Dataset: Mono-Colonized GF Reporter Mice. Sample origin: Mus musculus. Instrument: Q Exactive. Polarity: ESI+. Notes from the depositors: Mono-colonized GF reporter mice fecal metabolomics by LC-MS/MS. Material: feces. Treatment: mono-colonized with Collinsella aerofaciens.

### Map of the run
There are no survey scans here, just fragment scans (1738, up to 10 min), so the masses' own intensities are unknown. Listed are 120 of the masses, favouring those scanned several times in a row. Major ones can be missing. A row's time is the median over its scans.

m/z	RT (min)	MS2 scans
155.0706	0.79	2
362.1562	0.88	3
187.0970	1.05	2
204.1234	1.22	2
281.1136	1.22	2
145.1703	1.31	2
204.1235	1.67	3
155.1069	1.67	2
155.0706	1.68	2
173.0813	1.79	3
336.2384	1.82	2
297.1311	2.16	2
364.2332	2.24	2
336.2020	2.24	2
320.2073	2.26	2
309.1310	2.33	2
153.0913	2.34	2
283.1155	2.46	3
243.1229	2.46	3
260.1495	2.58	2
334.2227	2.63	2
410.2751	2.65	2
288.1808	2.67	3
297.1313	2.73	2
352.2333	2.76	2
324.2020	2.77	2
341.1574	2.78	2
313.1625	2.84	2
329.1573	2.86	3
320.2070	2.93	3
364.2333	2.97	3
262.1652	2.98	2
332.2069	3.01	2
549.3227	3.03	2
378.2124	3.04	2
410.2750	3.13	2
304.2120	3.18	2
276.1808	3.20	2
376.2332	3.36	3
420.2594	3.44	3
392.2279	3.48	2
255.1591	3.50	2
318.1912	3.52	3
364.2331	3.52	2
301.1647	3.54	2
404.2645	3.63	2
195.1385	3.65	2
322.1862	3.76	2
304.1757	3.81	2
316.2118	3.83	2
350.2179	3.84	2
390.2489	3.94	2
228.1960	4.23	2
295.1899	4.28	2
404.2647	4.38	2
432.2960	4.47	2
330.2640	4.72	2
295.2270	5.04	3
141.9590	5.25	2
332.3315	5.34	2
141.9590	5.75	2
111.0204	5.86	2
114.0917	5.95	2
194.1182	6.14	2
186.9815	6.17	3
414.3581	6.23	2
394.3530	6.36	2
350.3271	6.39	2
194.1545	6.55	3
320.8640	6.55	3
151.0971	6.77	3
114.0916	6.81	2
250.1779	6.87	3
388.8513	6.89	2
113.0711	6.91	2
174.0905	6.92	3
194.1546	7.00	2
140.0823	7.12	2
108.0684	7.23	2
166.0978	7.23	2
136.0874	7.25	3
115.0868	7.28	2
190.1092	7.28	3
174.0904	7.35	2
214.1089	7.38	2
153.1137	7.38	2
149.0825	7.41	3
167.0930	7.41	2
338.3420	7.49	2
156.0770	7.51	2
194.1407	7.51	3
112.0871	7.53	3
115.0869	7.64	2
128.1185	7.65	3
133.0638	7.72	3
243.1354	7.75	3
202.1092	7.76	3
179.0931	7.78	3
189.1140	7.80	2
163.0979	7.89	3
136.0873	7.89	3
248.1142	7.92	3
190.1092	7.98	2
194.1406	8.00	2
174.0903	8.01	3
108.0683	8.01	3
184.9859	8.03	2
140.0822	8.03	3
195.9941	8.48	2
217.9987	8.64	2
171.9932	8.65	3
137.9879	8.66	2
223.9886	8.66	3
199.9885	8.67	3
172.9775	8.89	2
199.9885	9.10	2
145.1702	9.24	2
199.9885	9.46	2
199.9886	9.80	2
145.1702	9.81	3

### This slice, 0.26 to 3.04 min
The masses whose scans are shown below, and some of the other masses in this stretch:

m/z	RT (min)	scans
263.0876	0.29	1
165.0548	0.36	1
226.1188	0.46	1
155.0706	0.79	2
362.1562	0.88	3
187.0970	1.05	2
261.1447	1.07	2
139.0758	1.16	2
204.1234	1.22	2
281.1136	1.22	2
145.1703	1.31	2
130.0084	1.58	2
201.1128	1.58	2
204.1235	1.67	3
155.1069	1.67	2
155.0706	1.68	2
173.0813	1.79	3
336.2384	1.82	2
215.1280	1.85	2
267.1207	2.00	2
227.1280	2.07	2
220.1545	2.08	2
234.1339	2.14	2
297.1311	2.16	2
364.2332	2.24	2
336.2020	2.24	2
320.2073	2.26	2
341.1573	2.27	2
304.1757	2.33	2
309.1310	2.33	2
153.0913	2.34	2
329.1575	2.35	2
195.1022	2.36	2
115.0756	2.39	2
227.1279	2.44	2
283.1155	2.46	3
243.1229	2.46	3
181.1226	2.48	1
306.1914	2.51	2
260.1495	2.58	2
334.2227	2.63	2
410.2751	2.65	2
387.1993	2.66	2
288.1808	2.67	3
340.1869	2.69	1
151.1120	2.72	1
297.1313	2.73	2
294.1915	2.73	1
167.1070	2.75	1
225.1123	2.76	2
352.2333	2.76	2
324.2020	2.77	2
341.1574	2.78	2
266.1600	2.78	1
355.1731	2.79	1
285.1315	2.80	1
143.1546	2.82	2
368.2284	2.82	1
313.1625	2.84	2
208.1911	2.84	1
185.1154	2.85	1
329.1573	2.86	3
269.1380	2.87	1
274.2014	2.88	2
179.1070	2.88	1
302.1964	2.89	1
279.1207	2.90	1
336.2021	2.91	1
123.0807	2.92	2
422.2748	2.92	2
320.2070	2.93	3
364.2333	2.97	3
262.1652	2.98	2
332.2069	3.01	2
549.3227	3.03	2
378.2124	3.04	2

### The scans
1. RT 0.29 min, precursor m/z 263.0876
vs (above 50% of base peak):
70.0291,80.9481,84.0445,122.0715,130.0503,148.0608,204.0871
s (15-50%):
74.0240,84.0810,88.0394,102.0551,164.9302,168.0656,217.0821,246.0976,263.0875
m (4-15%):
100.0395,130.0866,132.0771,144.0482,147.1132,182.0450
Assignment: C9H15N2O7+; most likely C9H14N2O7 as [M+H]+. No structure assigned.
Possible structures for C9H14N2O7 [M+H]+ (probability):
- beta-Asp-Glu, NC(CC(=O)NC(CCC(=O)O)C(=O)O)C(=O)O, p=20%
- Asp-Glu, NC(CC(=O)O)C(=O)NC(CCC(=O)O)C(=O)O, p=11%
- Glutamylaspartate, NC(CCC(=O)NC(CC(=O)O)C(=O)O)C(=O)O, p=4%
- none of these, p=65%
Peak assignments:
- 70.0291: C3H4NO+
- 74.0240: C2H4NO2+
- 84.0445: C4H6NO+
- 84.0810: C5H10N+
- 88.0394: C3H6NO2+
- 100.0395: C4H6NO2+
- 102.0551: C4H8NO2+
- 130.0503: C5H8NO3+
- 130.0866: C6H12NO2+
- 147.1132: C6H15N2O2+
- 148.0608: C5H10NO4+
- 168.0656: C8H10NO3+ (CH5NO4 lost)
- 182.0450: C8H8NO4+
- 204.0871: C8H14NO5+ (CHNO2 lost)
- 217.0821: C8H13N2O5+ (CH2O2 lost)
- 263.0875: C9H15N2O7+ precursor

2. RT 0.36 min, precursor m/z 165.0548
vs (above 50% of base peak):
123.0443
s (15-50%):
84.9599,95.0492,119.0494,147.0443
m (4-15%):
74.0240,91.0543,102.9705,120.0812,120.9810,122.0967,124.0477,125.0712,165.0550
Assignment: Composition C9H9O3+; not identified further.
Peak assignments:
- 91.0543: C7H7+ (C2H2O3 lost)
- 95.0492: C6H7O+ (C3H2O2 lost)
- 119.0494: C8H7O+ (CH2O2 lost)
- 123.0443: C7H7O2+ (C2H2O lost)
- 147.0443: C9H7O2+ (H2O lost)
- 165.0550: C9H9O3+ precursor

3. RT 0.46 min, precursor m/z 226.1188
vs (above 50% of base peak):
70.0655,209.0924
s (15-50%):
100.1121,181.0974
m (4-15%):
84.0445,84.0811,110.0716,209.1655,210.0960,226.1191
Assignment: Composition C10H16N3O3+; not identified further. Likely class: Carboxylic acids and derivatives.
Peak assignments:
- 70.0655: C4H8N+
- 84.0445: C4H6NO+
- 84.0811: C5H10N+
- 100.1121: C6H14N+
- 110.0716: C5H8N3+
- 181.0974: C9H13N2O2+ (CH3NO lost)
- 209.0924: C10H13N2O3+ (NH3 lost)
- 226.1191: C10H16N3O3+ precursor

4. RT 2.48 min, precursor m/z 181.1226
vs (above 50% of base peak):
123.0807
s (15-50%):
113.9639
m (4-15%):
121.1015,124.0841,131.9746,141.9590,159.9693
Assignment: Composition C11H17O2+; not identified further. Another ion of the same compound would help confirm this.

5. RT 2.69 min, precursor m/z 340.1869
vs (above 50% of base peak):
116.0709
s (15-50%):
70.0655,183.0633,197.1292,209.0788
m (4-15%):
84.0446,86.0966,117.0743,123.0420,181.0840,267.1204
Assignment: C16H26N3O5+; most likely C16H25N3O5 as [M+H]+. No structure assigned.
Possible structures for C16H25N3O5 [M+H]+ (probability):
- CCC(C)C(NC(=O)C1CCC(=O)N1)C(=O)N1CCCC1C(=O)O, p=23%
- CC(C)CC(NC(=O)C1CCC(=O)N1)C(=O)N1CCCC1C(=O)O, p=10%
- none of these, p=67%
Peak assignments:
- 70.0655: C4H8N+
- 84.0446: C4H6NO+
- 86.0966: C5H12N+
- 116.0709: C5H10NO2+
- 181.0840: C8H11N3O2+•
- 183.0633: C7H9N3O3+•
- 197.1292: C10H17N2O2+
- 209.0788: C9H11N3O3+•

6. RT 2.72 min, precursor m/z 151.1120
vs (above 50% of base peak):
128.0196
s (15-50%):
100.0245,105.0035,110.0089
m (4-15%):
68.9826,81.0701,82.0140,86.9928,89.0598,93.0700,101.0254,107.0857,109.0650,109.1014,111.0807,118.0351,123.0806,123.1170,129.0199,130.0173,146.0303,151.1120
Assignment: Composition C10H15O+; not identified further. Much of the strong signal is not assigned to this ion.

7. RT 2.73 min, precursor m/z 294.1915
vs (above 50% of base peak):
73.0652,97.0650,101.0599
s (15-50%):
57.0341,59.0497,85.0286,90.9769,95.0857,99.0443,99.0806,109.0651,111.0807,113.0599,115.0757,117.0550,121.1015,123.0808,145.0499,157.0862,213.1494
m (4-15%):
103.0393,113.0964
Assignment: C13H28NO6+; most likely C13H24O6 as [M+NH4]+. No structure assigned.
Peak assignments:
- 57.0341: C3H5O+
- 59.0497: C3H7O+
- 73.0652: C4H9O+
- 85.0286: C4H5O2+
- 95.0857: C7H11+
- 97.0650: C6H9O+
- 99.0443: C5H7O2+
- 99.0806: C6H11O+
- 101.0599: C5H9O2+
- 103.0393: C4H7O3+
- 109.0651: C7H9O+
- 111.0807: C7H11O+
- 113.0599: C6H9O2+
- 113.0964: C7H13O+
- 115.0757: C6H11O2+
- 117.0550: C5H9O3+
- 145.0499: C6H9O4+
- 157.0862: C8H13O3+
- 213.1494: C12H21O3+

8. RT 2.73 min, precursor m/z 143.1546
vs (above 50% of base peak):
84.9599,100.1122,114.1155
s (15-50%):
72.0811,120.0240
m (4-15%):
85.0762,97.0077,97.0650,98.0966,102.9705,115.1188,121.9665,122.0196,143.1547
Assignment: C8H19N2+; most likely C8H18N2 as [M+H]+. No structure assigned.
Peak assignments:
- 72.0811: C4H10N+ (C4H9N lost)
- 85.0762: C4H9N2+ (C4H10 lost)
- 98.0966: C6H12N+ (C2H7N lost)
- 100.1122: C6H14N+ (C2H5N lost)
- 143.1547: C8H19N2+ precursor

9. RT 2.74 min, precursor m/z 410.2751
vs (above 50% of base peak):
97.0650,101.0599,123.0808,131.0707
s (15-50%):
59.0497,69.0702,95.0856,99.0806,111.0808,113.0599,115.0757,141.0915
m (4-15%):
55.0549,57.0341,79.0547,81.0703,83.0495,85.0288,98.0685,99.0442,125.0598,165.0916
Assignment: C19H40NO8+; most likely C19H36O8 as [M+NH4]+. No structure assigned.
Peak assignments:
- 55.0549: C4H7+
- 57.0341: C3H5O+
- 59.0497: C3H7O+
- 69.0702: C5H9+
- 79.0547: C6H7+
- 81.0703: C6H9+
- 83.0495: C5H7O+
- 85.0288: C4H5O2+
- 95.0856: C7H11+
- 97.0650: C6H9O+
- 99.0442: C5H7O2+
- 99.0806: C6H11O+
- 101.0599: C5H9O2+
- 111.0808: C7H11O+
- 113.0599: C6H9O2+
- 115.0757: C6H11O2+
- 125.0598: C7H9O2+
- 131.0707: C6H11O3+
- 141.0915: C8H13O2+
- 165.0916: C10H13O2+

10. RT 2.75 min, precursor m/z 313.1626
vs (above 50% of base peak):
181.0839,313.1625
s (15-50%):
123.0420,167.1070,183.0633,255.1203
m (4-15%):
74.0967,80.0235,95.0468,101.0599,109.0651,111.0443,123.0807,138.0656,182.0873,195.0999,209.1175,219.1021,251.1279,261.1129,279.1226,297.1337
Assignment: Tentative composition C14H26NaO6+.
Peak assignments:
- 95.0468: C4H8NaO+
- 101.0599: C5H9O2+
- 109.0651: C7H9O+
- 111.0443: C6H7O2+
- 123.0420: C5H8NaO2+
- 167.1070: C10H15O2+
- 181.0839: C8H14NaO3+
- 183.0633: C7H12NaO4+
- 195.0999: C9H16NaO3+
- 209.1175: C12H17O3+
- 255.1203: C11H20NaO5+ (C3H6O lost)
- 313.1625: C14H26NaO6+ precursor

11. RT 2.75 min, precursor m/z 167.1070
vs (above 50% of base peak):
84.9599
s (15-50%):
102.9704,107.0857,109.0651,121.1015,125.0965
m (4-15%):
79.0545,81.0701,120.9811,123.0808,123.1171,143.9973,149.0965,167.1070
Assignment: C10H15O2+; most likely C10H14O2 as [M+H]+. No structure assigned.

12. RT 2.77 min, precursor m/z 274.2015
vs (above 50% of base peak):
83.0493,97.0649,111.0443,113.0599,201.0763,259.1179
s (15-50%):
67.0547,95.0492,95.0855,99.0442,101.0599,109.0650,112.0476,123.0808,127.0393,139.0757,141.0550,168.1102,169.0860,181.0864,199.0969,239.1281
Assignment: Tentative composition C14H28NO4+.
Peak assignments:
- 67.0547: C5H7+
- 83.0493: C5H7O+
- 95.0492: C6H7O+
- 95.0855: C7H11+
- 97.0649: C6H9O+
- 99.0442: C5H7O2+
- 101.0599: C5H9O2+
- 109.0650: C7H9O+
- 111.0443: C6H7O2+
- 113.0599: C6H9O2+
- 127.0393: C6H7O3+
- 139.0757: C8H11O2+
- 141.0550: C7H9O3+

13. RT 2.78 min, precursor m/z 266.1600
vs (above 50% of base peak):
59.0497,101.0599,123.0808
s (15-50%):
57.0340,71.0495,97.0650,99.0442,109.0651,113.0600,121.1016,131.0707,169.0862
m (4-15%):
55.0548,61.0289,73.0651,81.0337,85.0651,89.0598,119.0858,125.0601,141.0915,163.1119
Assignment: C11H24NO6+; most likely C11H20O6 as [M+NH4]+. No structure assigned.
Peak assignments:
- 55.0548: C4H7+
- 57.0340: C3H5O+
- 59.0497: C3H7O+
- 61.0289: C2H5O2+
- 71.0495: C4H7O+
- 73.0651: C4H9O+
- 81.0337: C5H5O+
- 85.0651: C5H9O+
- 89.0598: C4H9O2+
- 97.0650: C6H9O+
- 99.0442: C5H7O2+
- 101.0599: C5H9O2+
- 109.0651: C7H9O+
- 113.0600: C6H9O2+
- 119.0858: C9H11+
- 125.0601: C7H9O2+
- 131.0707: C6H11O3+
- 141.0915: C8H13O2+
- 169.0862: C9H13O3+

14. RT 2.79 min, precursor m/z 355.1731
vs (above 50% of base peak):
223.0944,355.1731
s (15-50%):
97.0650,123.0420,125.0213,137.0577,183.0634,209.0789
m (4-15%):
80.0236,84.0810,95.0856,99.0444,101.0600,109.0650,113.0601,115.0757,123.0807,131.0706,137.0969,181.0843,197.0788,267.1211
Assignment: Ranked ion formulas (unconfirmed): C14H23N6O5+ 0.16. Small ions: 137.0969 C9H13O+, 113.0601 C6H9O2+, 99.0444 C5H7O2+, 95.0856 C7H11+, 84.0810 C5H10N+, 80.0236 C3H2N3+.

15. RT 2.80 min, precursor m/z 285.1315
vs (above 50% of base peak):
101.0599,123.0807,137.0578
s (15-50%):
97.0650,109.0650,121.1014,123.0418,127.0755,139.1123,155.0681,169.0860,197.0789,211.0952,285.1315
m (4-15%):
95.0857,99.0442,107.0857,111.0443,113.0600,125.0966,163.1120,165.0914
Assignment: Tentative composition C12H22NaO6+. This scan alone may not settle the call.
Peak assignments:
- 95.0857: C7H11+
- 97.0650: C6H9O+
- 99.0442: C5H7O2+
- 101.0599: C5H9O2+
- 107.0857: C8H11+
- 109.0650: C7H9O+
- 111.0443: C6H7O2+
- 113.0600: C6H9O2+
- 123.0418: C5H8NaO2+
- 125.0966: C8H13O+
- 127.0755: C7H11O2+
- 137.0578: C6H10NaO2+
- 139.1123: C9H15O+
- 155.0681: C6H12NaO3+
- 163.1120: C11H15O+
- 165.0914: C10H13O2+
- 169.0860: C9H13O3+
- 197.0789: C8H14NaO4+ (C4H8O2 lost)
- 211.0952: C9H16NaO4+ (C3H6O2 lost)
- 285.1315: C12H22NaO6+ precursor

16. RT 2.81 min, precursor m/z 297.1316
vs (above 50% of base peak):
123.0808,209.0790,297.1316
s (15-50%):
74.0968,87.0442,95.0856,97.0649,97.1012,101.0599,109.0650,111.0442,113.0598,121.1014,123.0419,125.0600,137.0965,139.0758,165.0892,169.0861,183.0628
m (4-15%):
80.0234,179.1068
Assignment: Composition C13H22NaO6+; not identified further. Another ion of the same compound would help confirm this.
Peak assignments:
- 87.0442: C4H7O2+
- 95.0856: C7H11+
- 97.0649: C6H9O+
- 97.1012: C7H13+
- 101.0599: C5H9O2+
- 109.0650: C7H9O+
- 111.0442: C6H7O2+
- 113.0598: C6H9O2+
- 123.0419: C5H8NaO2+
- 125.0600: C7H9O2+
- 137.0965: C9H13O+
- 139.0758: C8H11O2+
- 165.0892: C8H14NaO2+
- 169.0861: C9H13O3+
- 179.1068: C11H15O2+
- 183.0628: C7H12NaO4+
- 209.0790: C9H14NaO4+ (C4H8O2 lost)
- 297.1316: C13H22NaO6+ precursor

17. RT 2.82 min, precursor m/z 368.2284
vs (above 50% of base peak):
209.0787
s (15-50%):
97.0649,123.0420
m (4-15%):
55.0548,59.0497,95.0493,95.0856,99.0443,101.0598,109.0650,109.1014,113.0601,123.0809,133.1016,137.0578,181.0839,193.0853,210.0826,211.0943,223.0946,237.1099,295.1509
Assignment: C16H34NO8+; most likely C16H30O8 as [M+NH4]+. No structure assigned. Much of the strong signal is not assigned to this ion.

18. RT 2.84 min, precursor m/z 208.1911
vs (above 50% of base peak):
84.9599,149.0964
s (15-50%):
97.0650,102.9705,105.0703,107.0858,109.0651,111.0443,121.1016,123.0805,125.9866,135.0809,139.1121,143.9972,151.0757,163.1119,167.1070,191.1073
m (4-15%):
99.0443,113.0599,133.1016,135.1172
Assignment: Tentative composition C10H26NO3+. This scan alone may not settle the call. Much of the strong signal is not assigned to this ion.

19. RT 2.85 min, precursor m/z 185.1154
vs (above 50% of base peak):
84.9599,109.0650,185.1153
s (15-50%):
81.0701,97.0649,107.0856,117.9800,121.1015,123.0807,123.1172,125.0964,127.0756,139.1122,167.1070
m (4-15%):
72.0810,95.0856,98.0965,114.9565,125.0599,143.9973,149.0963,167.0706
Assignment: Small ions: 107.0856 C8H11+, 95.0856 C7H11+.

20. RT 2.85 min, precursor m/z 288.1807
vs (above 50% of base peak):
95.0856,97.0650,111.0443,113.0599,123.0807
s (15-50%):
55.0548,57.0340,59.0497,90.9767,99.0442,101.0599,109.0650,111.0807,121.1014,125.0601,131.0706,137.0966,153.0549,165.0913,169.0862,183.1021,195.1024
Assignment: C14H26NO5+; most likely C14H22O5 as [M+NH4]+. No structure assigned.
Peak assignments:
- 55.0548: C4H7+
- 57.0340: C3H5O+
- 59.0497: C3H7O+
- 95.0856: C7H11+
- 97.0650: C6H9O+
- 99.0442: C5H7O2+
- 101.0599: C5H9O2+
- 109.0650: C7H9O+
- 111.0443: C6H7O2+
- 111.0807: C7H11O+
- 113.0599: C6H9O2+
- 125.0601: C7H9O2+
- 131.0706: C6H11O3+
- 137.0966: C9H13O+
- 153.0549: C8H9O3+
- 169.0862: C9H13O3+
- 183.1021: C10H15O3+
- 195.1024: C11H15O3+

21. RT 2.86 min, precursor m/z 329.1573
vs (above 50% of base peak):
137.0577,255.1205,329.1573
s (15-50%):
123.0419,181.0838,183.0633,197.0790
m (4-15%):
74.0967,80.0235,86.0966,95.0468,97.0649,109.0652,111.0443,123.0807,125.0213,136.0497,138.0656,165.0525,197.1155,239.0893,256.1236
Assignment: C14H26NaO7+; most likely C14H26O7 as [M+Na]+. No structure assigned.
Peak assignments:
- 95.0468: C4H8NaO+
- 97.0649: C6H9O+
- 109.0652: C7H9O+
- 111.0443: C6H7O2+
- 123.0419: C5H8NaO2+
- 125.0213: C4H6NaO3+
- 137.0577: C6H10NaO2+
- 165.0525: C7H10NaO3+
- 181.0838: C8H14NaO3+
- 183.0633: C7H12NaO4+
- 197.0790: C8H14NaO4+
- 197.1155: C9H18NaO3+
- 239.0893: C10H16NaO5+ (C4H10O2 lost)
- 255.1205: C11H20NaO5+ (C3H6O2 lost)
- 329.1573: C14H26NaO7+ precursor

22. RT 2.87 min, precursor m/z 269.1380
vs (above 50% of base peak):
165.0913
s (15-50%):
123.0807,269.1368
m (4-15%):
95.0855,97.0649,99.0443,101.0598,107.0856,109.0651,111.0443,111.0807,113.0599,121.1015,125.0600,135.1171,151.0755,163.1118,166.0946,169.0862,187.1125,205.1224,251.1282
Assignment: Composition C14H21O5+; not identified further. This scan alone may not settle the call.
Peak assignments:
- 95.0855: C7H11+
- 97.0649: C6H9O+
- 99.0443: C5H7O2+
- 101.0598: C5H9O2+
- 107.0856: C8H11+
- 109.0651: C7H9O+
- 111.0443: C6H7O2+
- 111.0807: C7H11O+
- 113.0599: C6H9O2+
- 125.0600: C7H9O2+
- 135.1171: C10H15+
- 151.0755: C9H11O2+
- 163.1118: C11H15O+
- 165.0913: C10H13O2+
- 169.0862: C9H13O3+
- 187.1125: C13H15O+
- 205.1224: C13H17O2+ (CH2O2 + H2O lost)
- 251.1282: C14H19O4+ (H2O lost)
- 269.1368: C14H21O5+ precursor

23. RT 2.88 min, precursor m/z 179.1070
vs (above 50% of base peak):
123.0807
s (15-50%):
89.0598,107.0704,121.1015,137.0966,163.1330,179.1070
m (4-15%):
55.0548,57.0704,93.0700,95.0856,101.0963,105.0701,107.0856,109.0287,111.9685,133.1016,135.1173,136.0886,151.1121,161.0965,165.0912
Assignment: C11H15O2+; most likely C11H14O2 as [M+H]+. No structure assigned.
Peak assignments:
- 55.0548: C4H7+
- 57.0704: C4H9+
- 93.0700: C7H9+ (C4H6O2 lost)
- 95.0856: C7H11+ (C4H4O2 lost)
- 105.0701: C8H9+ (C3H6O2 lost)
- 107.0856: C8H11+ (C3H4O2 lost)
- 109.0287: C6H5O2+ (C5H10 lost)
- 133.1016: C10H13+ (CH2O2 lost)
- 135.1173: C10H15+ (CO2 lost)
- 137.0966: C9H13O+ (C2H2O lost)
- 151.1121: C10H15O+ (CO lost)
- 161.0965: C11H13O+ (H2O lost)
- 165.0912: C10H13O2+ (CH2 lost)
- 179.1070: C11H15O2+ precursor

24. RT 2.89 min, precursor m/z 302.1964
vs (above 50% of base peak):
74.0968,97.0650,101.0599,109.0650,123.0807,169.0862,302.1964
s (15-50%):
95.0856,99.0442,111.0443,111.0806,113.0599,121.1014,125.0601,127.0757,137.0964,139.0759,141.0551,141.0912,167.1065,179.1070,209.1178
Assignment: Composition C15H28NO5+; not identified further. This scan alone may not settle the call.
Peak assignments:
- 95.0856: C7H11+
- 97.0650: C6H9O+
- 99.0442: C5H7O2+
- 101.0599: C5H9O2+
- 109.0650: C7H9O+
- 111.0443: C6H7O2+
- 111.0806: C7H11O+
- 113.0599: C6H9O2+
- 125.0601: C7H9O2+
- 127.0757: C7H11O2+
- 137.0964: C9H13O+
- 139.0759: C8H11O2+
- 141.0551: C7H9O3+
- 141.0912: C8H13O2+
- 167.1065: C10H15O2+
- 169.0862: C9H13O3+
- 209.1178: C12H17O3+
- 302.1964: C15H28NO5+ precursor

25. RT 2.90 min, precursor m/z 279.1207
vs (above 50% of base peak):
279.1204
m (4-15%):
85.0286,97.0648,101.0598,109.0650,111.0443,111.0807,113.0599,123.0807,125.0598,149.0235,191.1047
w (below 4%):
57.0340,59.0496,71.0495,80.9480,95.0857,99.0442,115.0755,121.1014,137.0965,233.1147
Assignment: C13H20NaO5+; most likely C13H20O5 as [M+Na]+. No structure assigned.
Peak assignments:
- 57.0340: C3H5O+
- 59.0496: C3H7O+
- 71.0495: C4H7O+
- 85.0286: C4H5O2+
- 95.0857: C7H11+
- 97.0648: C6H9O+
- 99.0442: C5H7O2+
- 101.0598: C5H9O2+
- 109.0650: C7H9O+
- 111.0443: C6H7O2+
- 111.0807: C7H11O+
- 113.0599: C6H9O2+
- 115.0755: C6H11O2+
- 125.0598: C7H9O2+
- 137.0965: C9H13O+
- 149.0235: C8H5O3+
- 191.1047: C10H16NaO2+ (C3H4O3 lost)
- 233.1147: C12H18NaO3+ (CH2O2 lost)
- 279.1204: C13H20NaO5+ precursor

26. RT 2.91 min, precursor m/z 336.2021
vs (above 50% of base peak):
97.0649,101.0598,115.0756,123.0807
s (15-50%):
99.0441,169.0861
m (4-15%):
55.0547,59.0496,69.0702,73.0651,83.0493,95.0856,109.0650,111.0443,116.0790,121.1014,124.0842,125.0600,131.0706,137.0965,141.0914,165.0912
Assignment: C15H30NO7+; most likely C15H26O7 as [M+NH4]+. No structure assigned.
Peak assignments:
- 55.0547: C4H7+
- 59.0496: C3H7O+
- 69.0702: C5H9+
- 73.0651: C4H9O+
- 83.0493: C5H7O+
- 95.0856: C7H11+
- 97.0649: C6H9O+
- 99.0441: C5H7O2+
- 101.0598: C5H9O2+
- 109.0650: C7H9O+
- 111.0443: C6H7O2+
- 115.0756: C6H11O2+
- 125.0600: C7H9O2+
- 131.0706: C6H11O3+
- 137.0965: C9H13O+
- 141.0914: C8H13O2+
- 165.0912: C10H13O2+
- 169.0861: C9H13O3+

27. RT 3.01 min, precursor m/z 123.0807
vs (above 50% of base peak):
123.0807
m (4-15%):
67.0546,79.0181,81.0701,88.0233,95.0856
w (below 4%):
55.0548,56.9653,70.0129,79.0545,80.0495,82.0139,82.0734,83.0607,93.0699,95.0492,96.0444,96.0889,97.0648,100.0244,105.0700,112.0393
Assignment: C8H11O+; most likely C8H10O as [M+H]+. No structure assigned.
Peak assignments:
- 55.0548: C4H7+ (C4H4O lost)
- 67.0546: C5H7+ (C3H4O lost)
- 79.0181: C5H3O+ (C3H8 lost)
- 79.0545: C6H7+ (C2H4O lost)
- 81.0701: C6H9+ (C2H2O lost)
- 93.0699: C7H9+ (CH2O lost)
- 95.0492: C6H7O+ (C2H4 lost)
- 95.0856: C7H11+ (CO lost)
- 97.0648: C6H9O+ (C2H2 lost)
- 105.0700: C8H9+ (H2O lost)

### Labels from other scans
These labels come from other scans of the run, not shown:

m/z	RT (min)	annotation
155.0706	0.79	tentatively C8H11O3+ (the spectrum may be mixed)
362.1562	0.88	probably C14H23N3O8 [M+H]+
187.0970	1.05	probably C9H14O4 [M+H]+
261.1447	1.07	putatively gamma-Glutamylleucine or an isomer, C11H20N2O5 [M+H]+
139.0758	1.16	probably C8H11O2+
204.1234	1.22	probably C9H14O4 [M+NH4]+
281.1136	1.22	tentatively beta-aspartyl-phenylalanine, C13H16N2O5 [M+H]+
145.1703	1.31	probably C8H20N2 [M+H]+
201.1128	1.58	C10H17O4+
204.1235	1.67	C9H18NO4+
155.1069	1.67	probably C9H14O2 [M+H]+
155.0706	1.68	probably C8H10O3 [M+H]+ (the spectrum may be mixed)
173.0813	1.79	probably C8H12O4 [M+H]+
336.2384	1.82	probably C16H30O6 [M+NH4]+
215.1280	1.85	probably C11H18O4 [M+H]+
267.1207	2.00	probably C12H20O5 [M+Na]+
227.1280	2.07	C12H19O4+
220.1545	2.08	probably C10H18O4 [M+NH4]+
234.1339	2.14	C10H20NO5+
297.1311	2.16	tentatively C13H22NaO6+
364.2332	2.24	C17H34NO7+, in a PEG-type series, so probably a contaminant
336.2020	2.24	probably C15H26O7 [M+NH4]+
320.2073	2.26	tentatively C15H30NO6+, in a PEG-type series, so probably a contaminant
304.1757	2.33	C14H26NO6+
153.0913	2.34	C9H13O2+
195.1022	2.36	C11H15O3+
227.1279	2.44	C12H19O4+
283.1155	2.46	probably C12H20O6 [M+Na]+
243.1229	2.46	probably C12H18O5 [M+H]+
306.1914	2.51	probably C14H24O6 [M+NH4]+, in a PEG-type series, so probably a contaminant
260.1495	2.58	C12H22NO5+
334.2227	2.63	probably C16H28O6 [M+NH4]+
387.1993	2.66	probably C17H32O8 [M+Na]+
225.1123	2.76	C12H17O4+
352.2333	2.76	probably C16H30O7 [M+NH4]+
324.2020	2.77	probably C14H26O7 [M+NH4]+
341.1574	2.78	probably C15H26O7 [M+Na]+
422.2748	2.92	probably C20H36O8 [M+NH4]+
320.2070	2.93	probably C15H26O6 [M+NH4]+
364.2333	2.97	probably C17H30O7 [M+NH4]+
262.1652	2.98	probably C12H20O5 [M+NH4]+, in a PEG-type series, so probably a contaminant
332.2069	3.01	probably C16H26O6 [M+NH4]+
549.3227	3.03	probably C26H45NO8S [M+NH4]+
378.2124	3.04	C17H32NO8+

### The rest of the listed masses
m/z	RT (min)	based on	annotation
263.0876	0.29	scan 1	probably C9H14N2O7 [M+H]+
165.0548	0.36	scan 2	C9H9O3+
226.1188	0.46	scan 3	C10H16N3O3+
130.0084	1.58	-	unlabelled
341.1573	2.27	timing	probably [M+Na]+ of the molecule that gives 336.2020 (C15H26O7)
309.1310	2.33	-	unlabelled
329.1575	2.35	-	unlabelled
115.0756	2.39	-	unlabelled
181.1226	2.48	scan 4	probably C11H17O2+
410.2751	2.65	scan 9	probably C19H36O8 [M+NH4]+
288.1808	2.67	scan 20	probably C14H22O5 [M+NH4]+
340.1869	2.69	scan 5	probably C16H25N3O5 [M+H]+
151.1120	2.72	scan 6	probably C10H15O+ (the spectrum may be mixed)
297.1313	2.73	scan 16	probably C13H22NaO6+
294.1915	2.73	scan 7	probably C13H24O6 [M+NH4]+
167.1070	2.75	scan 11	probably C10H14O2 [M+H]+
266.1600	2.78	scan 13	probably C11H20O6 [M+NH4]+
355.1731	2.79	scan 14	unlabelled
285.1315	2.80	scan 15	tentatively C12H22NaO6+
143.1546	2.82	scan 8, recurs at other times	probably C8H18N2 [M+H]+ (perhaps background, or a peak's tail)
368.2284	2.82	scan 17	probably C16H30O8 [M+NH4]+ (the spectrum may be mixed)
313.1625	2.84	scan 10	tentatively C14H26NaO6+
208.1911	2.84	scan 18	tentatively C10H26NO3+ (the spectrum may be mixed)
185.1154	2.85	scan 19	unlabelled
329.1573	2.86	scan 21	probably C14H26O7 [M+Na]+
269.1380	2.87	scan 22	probably C14H21O5+
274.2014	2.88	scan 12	tentatively C14H28NO4+
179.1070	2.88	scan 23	probably C11H14O2 [M+H]+
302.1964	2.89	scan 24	probably C15H28NO5+
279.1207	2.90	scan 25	probably C13H20O5 [M+Na]+
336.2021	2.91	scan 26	probably C15H26O7 [M+NH4]+
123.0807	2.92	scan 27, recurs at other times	probably C8H10O [M+H]+ (perhaps background, or a peak's tail)

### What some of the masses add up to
- At 2.24 min, 2 masses probably come from one molecule, C15H26O7: 336.2020 [M+NH4]+ and 341.1573 [M+Na]+.